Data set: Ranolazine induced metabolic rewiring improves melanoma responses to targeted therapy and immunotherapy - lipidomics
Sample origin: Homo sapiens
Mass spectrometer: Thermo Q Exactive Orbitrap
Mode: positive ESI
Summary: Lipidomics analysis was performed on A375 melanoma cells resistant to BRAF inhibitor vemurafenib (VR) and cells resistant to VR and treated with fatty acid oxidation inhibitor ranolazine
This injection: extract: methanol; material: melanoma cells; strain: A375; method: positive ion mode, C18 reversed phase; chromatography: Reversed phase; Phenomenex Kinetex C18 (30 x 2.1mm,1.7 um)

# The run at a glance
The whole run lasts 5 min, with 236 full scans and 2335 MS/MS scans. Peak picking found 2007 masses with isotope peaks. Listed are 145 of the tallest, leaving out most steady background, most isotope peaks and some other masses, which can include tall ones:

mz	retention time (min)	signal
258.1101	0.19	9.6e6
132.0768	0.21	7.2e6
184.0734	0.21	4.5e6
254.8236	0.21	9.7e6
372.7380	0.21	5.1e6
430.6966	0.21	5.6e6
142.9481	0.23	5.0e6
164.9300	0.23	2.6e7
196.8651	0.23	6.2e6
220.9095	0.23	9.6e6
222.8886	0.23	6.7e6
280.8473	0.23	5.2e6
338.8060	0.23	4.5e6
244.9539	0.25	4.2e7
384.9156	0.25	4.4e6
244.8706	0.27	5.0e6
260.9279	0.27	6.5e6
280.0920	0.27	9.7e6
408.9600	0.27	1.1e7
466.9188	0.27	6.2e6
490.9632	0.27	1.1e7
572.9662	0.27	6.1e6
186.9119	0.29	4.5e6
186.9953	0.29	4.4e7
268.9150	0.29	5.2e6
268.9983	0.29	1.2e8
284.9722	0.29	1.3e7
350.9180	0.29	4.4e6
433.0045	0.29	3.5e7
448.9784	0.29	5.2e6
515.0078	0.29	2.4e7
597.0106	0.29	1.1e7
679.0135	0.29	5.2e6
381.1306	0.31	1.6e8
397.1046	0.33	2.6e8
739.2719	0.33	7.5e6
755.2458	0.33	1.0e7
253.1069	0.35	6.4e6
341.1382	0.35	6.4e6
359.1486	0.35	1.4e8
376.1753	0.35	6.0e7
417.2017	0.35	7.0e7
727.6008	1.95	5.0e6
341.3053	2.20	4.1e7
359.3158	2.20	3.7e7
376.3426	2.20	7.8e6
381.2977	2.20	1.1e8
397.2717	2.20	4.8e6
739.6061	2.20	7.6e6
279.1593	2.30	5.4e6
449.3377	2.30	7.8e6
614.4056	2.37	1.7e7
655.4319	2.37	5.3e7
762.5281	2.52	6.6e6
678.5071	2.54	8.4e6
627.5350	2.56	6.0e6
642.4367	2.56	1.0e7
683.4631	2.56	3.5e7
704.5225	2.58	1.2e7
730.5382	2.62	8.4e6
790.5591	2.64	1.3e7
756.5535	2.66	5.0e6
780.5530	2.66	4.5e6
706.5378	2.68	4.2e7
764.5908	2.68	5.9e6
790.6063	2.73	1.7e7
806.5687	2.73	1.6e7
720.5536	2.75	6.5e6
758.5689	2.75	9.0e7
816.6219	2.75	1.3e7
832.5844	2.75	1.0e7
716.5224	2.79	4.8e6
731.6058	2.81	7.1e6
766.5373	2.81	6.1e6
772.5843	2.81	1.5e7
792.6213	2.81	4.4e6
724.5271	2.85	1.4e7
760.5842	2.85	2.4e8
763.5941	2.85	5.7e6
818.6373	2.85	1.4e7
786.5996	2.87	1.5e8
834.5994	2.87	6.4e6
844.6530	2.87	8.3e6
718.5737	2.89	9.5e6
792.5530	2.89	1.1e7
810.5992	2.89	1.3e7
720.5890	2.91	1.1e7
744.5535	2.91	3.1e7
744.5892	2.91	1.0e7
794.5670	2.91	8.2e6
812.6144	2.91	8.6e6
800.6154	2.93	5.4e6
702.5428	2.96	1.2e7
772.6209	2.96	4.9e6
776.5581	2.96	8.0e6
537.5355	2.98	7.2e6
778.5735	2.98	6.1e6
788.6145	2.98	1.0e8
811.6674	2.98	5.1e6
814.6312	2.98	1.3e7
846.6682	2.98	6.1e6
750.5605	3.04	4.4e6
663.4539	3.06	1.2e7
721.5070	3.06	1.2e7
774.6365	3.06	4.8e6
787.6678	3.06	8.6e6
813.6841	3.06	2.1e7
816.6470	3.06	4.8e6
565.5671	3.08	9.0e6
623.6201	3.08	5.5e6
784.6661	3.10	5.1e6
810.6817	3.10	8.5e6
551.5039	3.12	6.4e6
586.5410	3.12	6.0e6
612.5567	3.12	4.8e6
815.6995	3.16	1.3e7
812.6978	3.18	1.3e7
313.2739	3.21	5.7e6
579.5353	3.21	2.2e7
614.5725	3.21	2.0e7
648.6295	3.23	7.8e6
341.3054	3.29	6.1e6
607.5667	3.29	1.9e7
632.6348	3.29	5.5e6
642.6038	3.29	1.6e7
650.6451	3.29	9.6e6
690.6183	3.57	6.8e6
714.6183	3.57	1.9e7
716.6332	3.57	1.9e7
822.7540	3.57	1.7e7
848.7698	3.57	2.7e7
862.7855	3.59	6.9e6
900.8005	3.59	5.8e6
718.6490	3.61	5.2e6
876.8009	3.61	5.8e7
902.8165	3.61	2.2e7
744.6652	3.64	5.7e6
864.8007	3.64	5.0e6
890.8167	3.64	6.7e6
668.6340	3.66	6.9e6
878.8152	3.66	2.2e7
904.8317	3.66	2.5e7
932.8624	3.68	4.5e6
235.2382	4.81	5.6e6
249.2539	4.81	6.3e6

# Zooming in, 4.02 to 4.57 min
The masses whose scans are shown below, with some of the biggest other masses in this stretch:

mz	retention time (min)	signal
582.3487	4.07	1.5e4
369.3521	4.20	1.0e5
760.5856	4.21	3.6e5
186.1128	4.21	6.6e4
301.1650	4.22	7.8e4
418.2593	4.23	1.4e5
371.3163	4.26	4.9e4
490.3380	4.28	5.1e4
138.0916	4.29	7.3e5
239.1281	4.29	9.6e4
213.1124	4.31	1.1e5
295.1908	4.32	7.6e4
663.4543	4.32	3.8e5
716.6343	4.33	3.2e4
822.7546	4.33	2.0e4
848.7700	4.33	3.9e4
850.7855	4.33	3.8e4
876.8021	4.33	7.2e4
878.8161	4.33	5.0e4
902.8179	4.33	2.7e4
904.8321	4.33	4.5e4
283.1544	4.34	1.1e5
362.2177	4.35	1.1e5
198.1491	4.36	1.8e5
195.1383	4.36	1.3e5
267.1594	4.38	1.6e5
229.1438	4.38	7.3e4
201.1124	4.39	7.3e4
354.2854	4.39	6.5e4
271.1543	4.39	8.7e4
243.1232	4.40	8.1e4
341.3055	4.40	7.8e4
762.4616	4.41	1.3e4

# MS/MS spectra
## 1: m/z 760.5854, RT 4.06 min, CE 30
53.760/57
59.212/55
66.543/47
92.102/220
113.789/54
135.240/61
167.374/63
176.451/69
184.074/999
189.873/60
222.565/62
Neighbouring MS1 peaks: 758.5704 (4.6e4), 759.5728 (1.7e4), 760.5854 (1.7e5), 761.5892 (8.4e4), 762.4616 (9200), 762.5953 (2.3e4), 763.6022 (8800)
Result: Ion C42H83NO8P+, likely [M+H]+ of C42H82NO8P; structure open. Class: Glycerophospholipids.
Peak assignments: 184.074 C5H15NO4P+

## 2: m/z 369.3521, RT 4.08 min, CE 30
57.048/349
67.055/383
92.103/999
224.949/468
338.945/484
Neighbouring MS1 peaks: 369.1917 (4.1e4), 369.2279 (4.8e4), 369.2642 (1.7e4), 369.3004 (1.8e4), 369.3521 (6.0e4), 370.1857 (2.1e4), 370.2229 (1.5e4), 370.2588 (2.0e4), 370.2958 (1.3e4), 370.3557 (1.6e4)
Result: Ion formula probably C27H45+. A better scan would help confirm this. Much of the strong signal is not assigned to this ion. The spectrum may be mixed.

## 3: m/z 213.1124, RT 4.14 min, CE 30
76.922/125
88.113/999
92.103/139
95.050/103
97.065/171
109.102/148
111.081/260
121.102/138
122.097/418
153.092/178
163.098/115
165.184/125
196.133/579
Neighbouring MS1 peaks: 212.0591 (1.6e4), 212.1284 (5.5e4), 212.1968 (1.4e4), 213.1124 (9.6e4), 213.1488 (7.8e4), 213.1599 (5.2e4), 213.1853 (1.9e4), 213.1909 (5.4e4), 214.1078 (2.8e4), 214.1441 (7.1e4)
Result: Ion formula probably C11H17O4+. This spectrum alone may not be enough to confirm it. Much of the strong signal is not assigned to this ion. The spectrum may be mixed.

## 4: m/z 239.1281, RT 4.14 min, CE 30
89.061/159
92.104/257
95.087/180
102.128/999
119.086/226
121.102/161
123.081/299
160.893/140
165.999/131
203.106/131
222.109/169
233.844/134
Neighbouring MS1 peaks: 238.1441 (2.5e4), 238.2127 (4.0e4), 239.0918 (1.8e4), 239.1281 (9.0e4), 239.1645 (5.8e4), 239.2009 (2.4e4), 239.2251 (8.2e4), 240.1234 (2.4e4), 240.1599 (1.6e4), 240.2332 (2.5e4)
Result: Ion formula C13H19O4+; adduct and structure open. May be an in-source fragment. Much of the strong signal is not assigned to this ion. The spectrum may be mixed.

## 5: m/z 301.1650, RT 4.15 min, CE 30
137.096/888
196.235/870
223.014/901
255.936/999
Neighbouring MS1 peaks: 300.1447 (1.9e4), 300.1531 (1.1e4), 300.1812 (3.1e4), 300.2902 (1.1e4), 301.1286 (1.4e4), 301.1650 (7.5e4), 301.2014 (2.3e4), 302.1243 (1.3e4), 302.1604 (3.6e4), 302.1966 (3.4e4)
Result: Ion formula probably C15H25O6+. Another ion of the same compound would help confirm this. Much of the strong signal is not assigned to this ion.

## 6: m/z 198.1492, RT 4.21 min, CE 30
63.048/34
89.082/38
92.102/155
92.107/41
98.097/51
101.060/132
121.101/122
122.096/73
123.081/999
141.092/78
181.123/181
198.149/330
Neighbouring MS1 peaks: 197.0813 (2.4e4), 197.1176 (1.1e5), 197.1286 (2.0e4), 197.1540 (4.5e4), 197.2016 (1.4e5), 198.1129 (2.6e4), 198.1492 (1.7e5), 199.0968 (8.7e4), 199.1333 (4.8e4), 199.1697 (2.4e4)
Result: Ion formula C11H20NO2+; adduct and structure open.
Peak assignments: 98.097 C6H12N+ (C5H8O2 lost); 101.060 C5H9O2+ (C6H11N lost); 121.101 C9H13+ (C2H7NO2 lost); 122.096 C8H12N+ (C3H8O2 lost); 123.081 C8H11O+ (C3H9NO lost); 141.092 C8H13O2+ (C3H7N lost); 181.123 C11H17O2+ (NH3 lost); 198.149 precursor

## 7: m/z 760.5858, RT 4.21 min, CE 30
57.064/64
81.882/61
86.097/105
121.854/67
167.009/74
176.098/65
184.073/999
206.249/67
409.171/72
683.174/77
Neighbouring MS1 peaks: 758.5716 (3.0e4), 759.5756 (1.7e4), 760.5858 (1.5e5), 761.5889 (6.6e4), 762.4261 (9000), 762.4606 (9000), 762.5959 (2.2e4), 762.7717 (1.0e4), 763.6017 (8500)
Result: Level 3: PC 34:1 | C42H82NO8P | [M+H]+. Sum composition; the individual chains are not resolved.
Peak assignments: 86.097 C5H12N+

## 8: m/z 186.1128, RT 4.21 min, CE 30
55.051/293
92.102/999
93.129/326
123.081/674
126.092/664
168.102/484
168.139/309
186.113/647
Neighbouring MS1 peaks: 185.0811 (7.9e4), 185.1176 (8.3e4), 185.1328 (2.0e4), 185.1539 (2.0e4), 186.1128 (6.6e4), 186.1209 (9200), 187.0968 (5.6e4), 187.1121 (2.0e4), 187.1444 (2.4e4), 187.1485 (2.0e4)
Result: Ion formula C9H16NO3+; adduct and structure open. A better scan would help confirm this.

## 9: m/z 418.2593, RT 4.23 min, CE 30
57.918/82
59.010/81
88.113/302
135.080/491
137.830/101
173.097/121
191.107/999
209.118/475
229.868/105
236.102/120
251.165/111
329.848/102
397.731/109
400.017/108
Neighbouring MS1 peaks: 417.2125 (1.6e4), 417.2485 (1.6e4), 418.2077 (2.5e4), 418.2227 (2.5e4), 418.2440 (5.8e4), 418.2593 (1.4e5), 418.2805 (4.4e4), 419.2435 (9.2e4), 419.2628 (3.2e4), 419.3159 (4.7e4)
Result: Ion formula C24H36NO5+; adduct and structure open. Class: Benzene and substituted derivatives. A better scan would help confirm this. The spectrum may be mixed.
Peak assignments: 135.080 C9H11O+; 173.097 C12H13O+; 191.107 C12H15O2+; 209.118 C12H17O3+; 251.165 C15H23O3+ (C9H13NO2 lost)

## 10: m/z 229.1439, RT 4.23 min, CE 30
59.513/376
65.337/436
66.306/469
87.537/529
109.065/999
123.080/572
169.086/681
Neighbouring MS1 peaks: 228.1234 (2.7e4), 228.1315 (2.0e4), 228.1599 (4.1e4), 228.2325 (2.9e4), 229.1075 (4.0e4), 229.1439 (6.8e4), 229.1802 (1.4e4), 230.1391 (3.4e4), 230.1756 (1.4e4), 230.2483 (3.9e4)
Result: Ion formula probably C12H21O4+. A better scan would help confirm this. The spectrum may be mixed.

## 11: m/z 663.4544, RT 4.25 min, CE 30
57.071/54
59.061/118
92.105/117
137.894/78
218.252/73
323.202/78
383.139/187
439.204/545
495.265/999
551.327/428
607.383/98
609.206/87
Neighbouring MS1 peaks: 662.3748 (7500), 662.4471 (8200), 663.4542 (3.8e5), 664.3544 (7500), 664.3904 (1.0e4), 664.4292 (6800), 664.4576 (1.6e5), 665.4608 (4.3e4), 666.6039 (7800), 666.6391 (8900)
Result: Ion formula C42H64O4P+; adduct and structure open. A better scan would help confirm this.

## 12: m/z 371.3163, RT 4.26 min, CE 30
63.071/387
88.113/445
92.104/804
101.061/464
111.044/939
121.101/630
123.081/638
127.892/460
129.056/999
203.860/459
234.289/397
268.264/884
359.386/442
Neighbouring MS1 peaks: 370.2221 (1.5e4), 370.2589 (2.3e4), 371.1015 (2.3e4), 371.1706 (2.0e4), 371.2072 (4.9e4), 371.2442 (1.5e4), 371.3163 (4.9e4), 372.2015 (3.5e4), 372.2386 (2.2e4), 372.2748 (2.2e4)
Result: Ion formula probably C22H43O4+. Much of the strong signal is not assigned to this ion. The spectrum may be mixed.

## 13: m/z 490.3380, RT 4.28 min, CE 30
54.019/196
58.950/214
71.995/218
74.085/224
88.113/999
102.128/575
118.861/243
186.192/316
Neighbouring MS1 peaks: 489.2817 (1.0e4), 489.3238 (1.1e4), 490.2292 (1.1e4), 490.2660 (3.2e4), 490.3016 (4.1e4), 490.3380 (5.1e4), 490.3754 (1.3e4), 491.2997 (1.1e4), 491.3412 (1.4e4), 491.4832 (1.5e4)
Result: Low-mass fragments fit 102.128 C6H16N+, 88.113 C5H14N+. The spectrum may be mixed.

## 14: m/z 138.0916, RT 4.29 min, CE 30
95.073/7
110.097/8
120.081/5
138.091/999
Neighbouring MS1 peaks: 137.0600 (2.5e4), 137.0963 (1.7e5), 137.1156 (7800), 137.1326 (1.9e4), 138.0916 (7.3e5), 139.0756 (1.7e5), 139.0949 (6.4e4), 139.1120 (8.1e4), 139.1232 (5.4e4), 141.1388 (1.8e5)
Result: Ion formula C8H12NO+; adduct and structure open.
Peak assignments: 110.097 C7H12N+ (CO lost); 120.081 C8H10N+ (H2O lost); 138.091 precursor

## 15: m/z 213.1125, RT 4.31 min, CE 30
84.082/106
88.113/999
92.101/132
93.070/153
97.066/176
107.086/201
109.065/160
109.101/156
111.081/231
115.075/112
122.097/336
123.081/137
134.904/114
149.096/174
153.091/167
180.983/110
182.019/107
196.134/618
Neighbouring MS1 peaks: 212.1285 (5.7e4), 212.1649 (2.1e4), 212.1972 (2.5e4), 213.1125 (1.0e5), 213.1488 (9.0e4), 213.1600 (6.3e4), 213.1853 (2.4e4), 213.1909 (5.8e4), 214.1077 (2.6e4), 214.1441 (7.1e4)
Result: Low-mass fragments fit 123.081 C8H11O+, 122.097 C8H12N+, 111.081 C7H11O+, 109.101 C8H13+, 107.086 C8H11+, 97.066 C6H9O+, 93.070 C7H9+. The spectrum may be mixed.

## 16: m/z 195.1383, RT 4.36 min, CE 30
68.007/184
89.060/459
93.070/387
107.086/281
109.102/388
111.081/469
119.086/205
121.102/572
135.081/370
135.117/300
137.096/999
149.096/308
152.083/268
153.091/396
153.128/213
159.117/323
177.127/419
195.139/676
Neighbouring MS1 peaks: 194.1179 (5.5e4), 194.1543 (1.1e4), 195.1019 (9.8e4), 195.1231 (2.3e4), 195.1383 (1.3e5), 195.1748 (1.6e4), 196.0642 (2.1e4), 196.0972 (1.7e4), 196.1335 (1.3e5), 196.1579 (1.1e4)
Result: Ion formula C12H19O2+; adduct and structure open.
Peak assignments: 93.070 C7H9+ (C5H10O2 lost); 107.086 C8H11+ (C4H8O2 lost); 109.102 C8H13+ (C4H6O2 lost); 111.081 C7H11O+ (C5H8O lost); 119.086 C9H11+ (C3H8O2 lost); 121.102 C9H13+ (C3H6O2 lost); 135.081 C9H11O+ (C3H8O lost); 135.117 C10H15+ (C2H4O2 lost); 137.096 C9H13O+ (C3H6O lost); 153.128 C10H17O+ (C2H2O lost); 195.139 precursor

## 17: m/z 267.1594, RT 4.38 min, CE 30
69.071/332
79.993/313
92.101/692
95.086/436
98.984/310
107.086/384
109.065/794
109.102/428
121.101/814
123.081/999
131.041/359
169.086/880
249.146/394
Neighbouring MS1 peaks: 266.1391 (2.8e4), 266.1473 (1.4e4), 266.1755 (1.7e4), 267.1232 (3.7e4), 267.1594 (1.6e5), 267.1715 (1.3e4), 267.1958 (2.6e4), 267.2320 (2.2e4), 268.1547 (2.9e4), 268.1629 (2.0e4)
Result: Ion formula C15H23O4+; adduct and structure open.
Peak assignments: 69.071 C5H9+ (C10H14O4 lost); 95.086 C7H11+ (C8H12O4 lost); 107.086 C8H11+ (C7H12O4 lost); 109.065 C7H9O+ (C8H14O3 lost); 109.102 C8H13+ (C7H10O4 lost); 121.101 C9H13+ (C6H10O4 lost); 123.081 C8H11O+ (C7H12O3 lost); 169.086 C9H13O3+ (C6H10O lost)

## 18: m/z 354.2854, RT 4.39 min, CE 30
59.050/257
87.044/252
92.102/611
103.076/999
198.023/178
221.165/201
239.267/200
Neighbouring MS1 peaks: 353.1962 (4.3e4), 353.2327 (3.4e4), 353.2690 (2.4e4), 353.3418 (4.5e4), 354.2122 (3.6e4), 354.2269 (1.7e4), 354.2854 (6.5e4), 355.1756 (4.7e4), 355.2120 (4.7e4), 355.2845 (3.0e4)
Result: Low-mass fragments fit 103.076 C5H11O2+, 87.044 C4H7O2+, 59.050 C3H7O+. The spectrum may be mixed.

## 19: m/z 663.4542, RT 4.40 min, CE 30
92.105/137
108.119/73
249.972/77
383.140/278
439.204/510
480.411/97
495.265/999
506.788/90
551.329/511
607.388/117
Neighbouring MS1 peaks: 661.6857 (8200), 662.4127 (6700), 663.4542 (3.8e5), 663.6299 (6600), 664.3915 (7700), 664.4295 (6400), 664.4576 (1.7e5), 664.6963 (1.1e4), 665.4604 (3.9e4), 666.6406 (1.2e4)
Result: Ion formula C42H64O4P+; adduct and structure open. A better scan would help confirm this.

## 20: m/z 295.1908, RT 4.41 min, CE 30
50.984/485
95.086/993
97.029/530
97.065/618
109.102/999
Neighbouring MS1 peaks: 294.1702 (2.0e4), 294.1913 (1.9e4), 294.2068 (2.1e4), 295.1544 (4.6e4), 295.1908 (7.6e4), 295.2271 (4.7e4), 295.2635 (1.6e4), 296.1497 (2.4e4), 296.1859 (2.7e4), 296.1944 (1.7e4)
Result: Ion formula probably C17H27O4+. The spectrum may be mixed.
Peak assignments: 95.086 C7H11+; 97.029 C5H5O2+ (C12H22O2 lost); 97.065 C6H9O+ (C11H18O3 lost); 109.102 C8H13+ (C9H14O4 lost)
Chance of each structure: CCOC(=O)C(=CCC1CC=C(C)C1(C)C)C(=O)OCC as [M+H]+ 14%; Methynolide, CCC1OC(=O)C(C)C(O)C(C)CC(C)C(=O)C=CC1(C)O as [M+H-H2O]+ 4%; none of these 82%

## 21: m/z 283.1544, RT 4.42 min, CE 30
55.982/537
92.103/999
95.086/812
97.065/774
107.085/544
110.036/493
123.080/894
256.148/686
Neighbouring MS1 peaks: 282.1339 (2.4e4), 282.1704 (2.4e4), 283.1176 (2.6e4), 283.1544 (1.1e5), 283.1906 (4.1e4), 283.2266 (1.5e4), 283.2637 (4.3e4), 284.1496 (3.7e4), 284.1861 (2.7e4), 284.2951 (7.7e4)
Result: Ion formula probably C15H23O5+. A better scan would help confirm this. The spectrum may be mixed.
Peak assignments: 95.086 C7H11+ (C8H12O5 lost); 97.065 C6H9O+ (C9H14O4 lost); 107.085 C8H11+ (C7H12O5 lost); 123.080 C8H11O+ (C7H12O4 lost)

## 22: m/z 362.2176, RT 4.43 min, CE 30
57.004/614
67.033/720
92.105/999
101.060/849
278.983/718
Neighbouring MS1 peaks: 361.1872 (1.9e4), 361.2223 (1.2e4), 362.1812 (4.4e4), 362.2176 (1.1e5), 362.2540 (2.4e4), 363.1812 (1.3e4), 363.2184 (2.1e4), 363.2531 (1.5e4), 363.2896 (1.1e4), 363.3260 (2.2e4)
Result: Ion formula probably C17H32NO7+. A better scan would help confirm this. Much of the strong signal is not assigned to this ion.

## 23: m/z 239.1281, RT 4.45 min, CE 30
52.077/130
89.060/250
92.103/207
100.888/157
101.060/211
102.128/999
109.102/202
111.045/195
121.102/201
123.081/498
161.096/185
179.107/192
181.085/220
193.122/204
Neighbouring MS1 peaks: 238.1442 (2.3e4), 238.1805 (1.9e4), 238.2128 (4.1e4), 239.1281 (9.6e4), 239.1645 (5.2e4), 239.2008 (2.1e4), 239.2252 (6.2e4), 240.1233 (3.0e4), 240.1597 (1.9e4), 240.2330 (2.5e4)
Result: Ion formula C13H19O4+; adduct and structure open. May be an in-source fragment. The spectrum may be mixed.
Peak assignments: 89.060 C4H9O2+ (C9H10O2 lost); 101.060 C5H9O2+ (C8H10O2 lost); 109.102 C8H13+ (C5H6O4 lost); 111.045 C6H7O2+ (C7H12O2 lost); 121.102 C9H13+ (C4H6O4 lost); 123.081 C8H11O+ (C5H8O3 lost); 161.096 C11H13O+ (C2H6O3 lost); 179.107 C11H15O2+ (C2H4O2 lost)

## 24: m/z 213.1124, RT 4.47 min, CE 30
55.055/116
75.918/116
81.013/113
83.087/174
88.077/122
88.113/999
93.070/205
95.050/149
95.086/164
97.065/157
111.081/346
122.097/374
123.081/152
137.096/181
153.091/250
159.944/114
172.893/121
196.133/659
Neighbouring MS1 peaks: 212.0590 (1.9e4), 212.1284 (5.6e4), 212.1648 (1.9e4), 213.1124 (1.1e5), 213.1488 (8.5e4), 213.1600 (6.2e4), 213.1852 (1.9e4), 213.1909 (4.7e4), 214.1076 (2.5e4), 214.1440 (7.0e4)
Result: Ion formula probably C11H17O4+. This spectrum alone may not be enough to confirm it. Much of the strong signal is not assigned to this ion. The spectrum may be mixed.

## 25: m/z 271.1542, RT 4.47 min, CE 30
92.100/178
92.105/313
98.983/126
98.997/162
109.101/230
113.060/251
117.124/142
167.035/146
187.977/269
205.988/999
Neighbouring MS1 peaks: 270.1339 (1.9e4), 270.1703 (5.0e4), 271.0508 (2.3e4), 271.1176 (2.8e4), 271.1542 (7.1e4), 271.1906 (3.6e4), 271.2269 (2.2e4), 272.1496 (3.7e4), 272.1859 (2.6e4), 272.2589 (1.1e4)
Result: Ion formula probably C14H23O5+. Another ion of the same compound would help confirm this. Much of the strong signal is not assigned to this ion. The spectrum may be mixed.

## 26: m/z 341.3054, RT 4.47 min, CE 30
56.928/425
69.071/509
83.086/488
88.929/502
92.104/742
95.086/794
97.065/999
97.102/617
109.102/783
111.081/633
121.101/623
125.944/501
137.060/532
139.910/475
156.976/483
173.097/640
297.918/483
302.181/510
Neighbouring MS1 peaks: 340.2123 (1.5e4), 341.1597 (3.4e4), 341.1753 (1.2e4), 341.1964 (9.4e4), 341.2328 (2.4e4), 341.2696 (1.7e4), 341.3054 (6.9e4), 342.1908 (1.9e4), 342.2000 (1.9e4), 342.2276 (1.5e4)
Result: Ion formula probably C21H41O3+. The spectrum may be mixed.
Peak assignments: 69.071 C5H9+; 83.086 C6H11+; 95.086 C7H11+; 97.065 C6H9O+; 97.102 C7H13+; 109.102 C8H13+; 111.081 C7H11O+; 121.101 C9H13+
Chance of each structure for C21H40O3 [M+H]+: 3-hydroxypropyl (E)-octadec-9-enoate, CCCCCCCCC=CCCCCCCCC(=O)OCCCO 13%; Glycidyl stearate, CCCCCCCCCCCCCCCCCC(=O)OCC1CO1 10%; none of these 77%

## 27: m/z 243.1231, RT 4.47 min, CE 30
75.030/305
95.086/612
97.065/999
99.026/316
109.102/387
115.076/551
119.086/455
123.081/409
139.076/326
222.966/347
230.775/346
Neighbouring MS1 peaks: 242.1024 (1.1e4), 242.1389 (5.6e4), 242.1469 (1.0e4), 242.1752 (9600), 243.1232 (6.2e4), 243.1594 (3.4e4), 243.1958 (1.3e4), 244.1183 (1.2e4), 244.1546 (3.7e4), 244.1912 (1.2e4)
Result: Ion formula probably C12H19O5+. Another ion of the same compound would help confirm this. The spectrum may be mixed.
Peak assignments: 95.086 C7H11+ (C5H8O5 lost); 97.065 C6H9O+ (C6H10O4 lost); 109.102 C8H13+ (C4H6O5 lost); 115.076 C6H11O2+ (C6H8O3 lost); 119.086 C9H11+ (C3H8O5 lost); 123.081 C8H11O+ (C4H8O4 lost); 139.076 C8H11O2+ (C4H8O3 lost)

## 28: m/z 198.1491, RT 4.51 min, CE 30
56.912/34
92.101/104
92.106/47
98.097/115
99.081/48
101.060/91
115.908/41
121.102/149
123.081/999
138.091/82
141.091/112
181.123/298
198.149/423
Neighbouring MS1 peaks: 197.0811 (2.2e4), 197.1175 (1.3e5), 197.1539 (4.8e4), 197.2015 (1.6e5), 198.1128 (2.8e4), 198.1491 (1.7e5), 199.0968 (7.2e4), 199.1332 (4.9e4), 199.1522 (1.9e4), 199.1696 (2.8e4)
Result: Ion formula C11H20NO2+; adduct and structure open.
Peak assignments: 98.097 C6H12N+ (C5H8O2 lost); 99.081 C6H11O+ (C5H9NO lost); 101.060 C5H9O2+ (C6H11N lost); 121.102 C9H13+ (C2H7NO2 lost); 123.081 C8H11O+ (C3H9NO lost); 138.091 C8H12NO+ (C3H8O lost); 181.123 C11H17O2+ (NH3 lost); 198.149 precursor

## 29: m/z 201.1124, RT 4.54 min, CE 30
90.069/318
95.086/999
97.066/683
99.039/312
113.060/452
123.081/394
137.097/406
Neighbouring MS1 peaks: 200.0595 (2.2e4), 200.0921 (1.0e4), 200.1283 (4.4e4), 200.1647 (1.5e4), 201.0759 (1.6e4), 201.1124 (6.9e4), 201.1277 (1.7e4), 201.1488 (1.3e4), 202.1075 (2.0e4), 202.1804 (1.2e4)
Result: Ion formula C10H17O4+; adduct and structure open.
Peak assignments: 95.086 C7H11+ (C3H6O4 lost); 97.066 C6H9O+ (C4H8O3 lost); 113.060 C6H9O2+ (C4H8O2 lost); 123.081 C8H11O+ (C2H6O3 lost); 137.097 C9H13O+ (CH2O2 + H2O lost)

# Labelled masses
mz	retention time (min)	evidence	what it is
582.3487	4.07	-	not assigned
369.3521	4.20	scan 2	tentatively C27H45+ (the spectrum may be mixed)
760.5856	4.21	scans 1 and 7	PC 34:1, C42H82NO8P [M+H]+
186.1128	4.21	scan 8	probably C9H16NO3+
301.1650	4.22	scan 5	tentatively C15H25O6+ (the spectrum may be mixed)
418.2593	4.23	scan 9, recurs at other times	probably C24H36NO5+ (the spectrum may be mixed) (perhaps background, or a peak's tail)
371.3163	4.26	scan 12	tentatively C22H43O4+ (the spectrum may be mixed)
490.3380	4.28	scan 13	not assigned
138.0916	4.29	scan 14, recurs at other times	C8H12NO+ (perhaps background, or a peak's tail)
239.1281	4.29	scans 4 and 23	probably C13H19O4+ (the spectrum may be mixed)
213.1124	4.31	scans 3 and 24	tentatively C11H17O4+ (the spectrum may be mixed)
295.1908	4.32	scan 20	tentatively C17H27O4+ (the spectrum may be mixed)
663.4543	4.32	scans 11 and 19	probably C42H64O4P+
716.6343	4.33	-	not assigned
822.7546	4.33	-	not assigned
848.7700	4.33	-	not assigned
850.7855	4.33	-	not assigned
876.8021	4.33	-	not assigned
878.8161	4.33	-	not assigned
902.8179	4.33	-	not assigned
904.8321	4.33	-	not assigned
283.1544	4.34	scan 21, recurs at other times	tentatively C15H23O5+ (the spectrum may be mixed) (perhaps background, or a peak's tail)
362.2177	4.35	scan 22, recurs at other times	tentatively C17H32NO7+ (the spectrum may be mixed) (perhaps background, or a peak's tail)
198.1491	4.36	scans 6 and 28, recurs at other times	C11H20NO2+ (perhaps background, or a peak's tail)
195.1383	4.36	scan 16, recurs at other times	C12H19O2+ (perhaps background, or a peak's tail)
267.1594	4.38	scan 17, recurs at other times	C15H23O4+ (perhaps background, or a peak's tail)
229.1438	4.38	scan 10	tentatively C12H21O4+ (the spectrum may be mixed)
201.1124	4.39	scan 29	C10H17O4+
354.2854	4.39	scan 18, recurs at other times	not assigned (perhaps background, or a peak's tail)
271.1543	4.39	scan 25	tentatively C14H23O5+ (the spectrum may be mixed)
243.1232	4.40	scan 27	tentatively C12H19O5+ (the spectrum may be mixed)
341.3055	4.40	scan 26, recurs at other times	tentatively C21H41O3+ (the spectrum may be mixed) (perhaps background, or a peak's tail)
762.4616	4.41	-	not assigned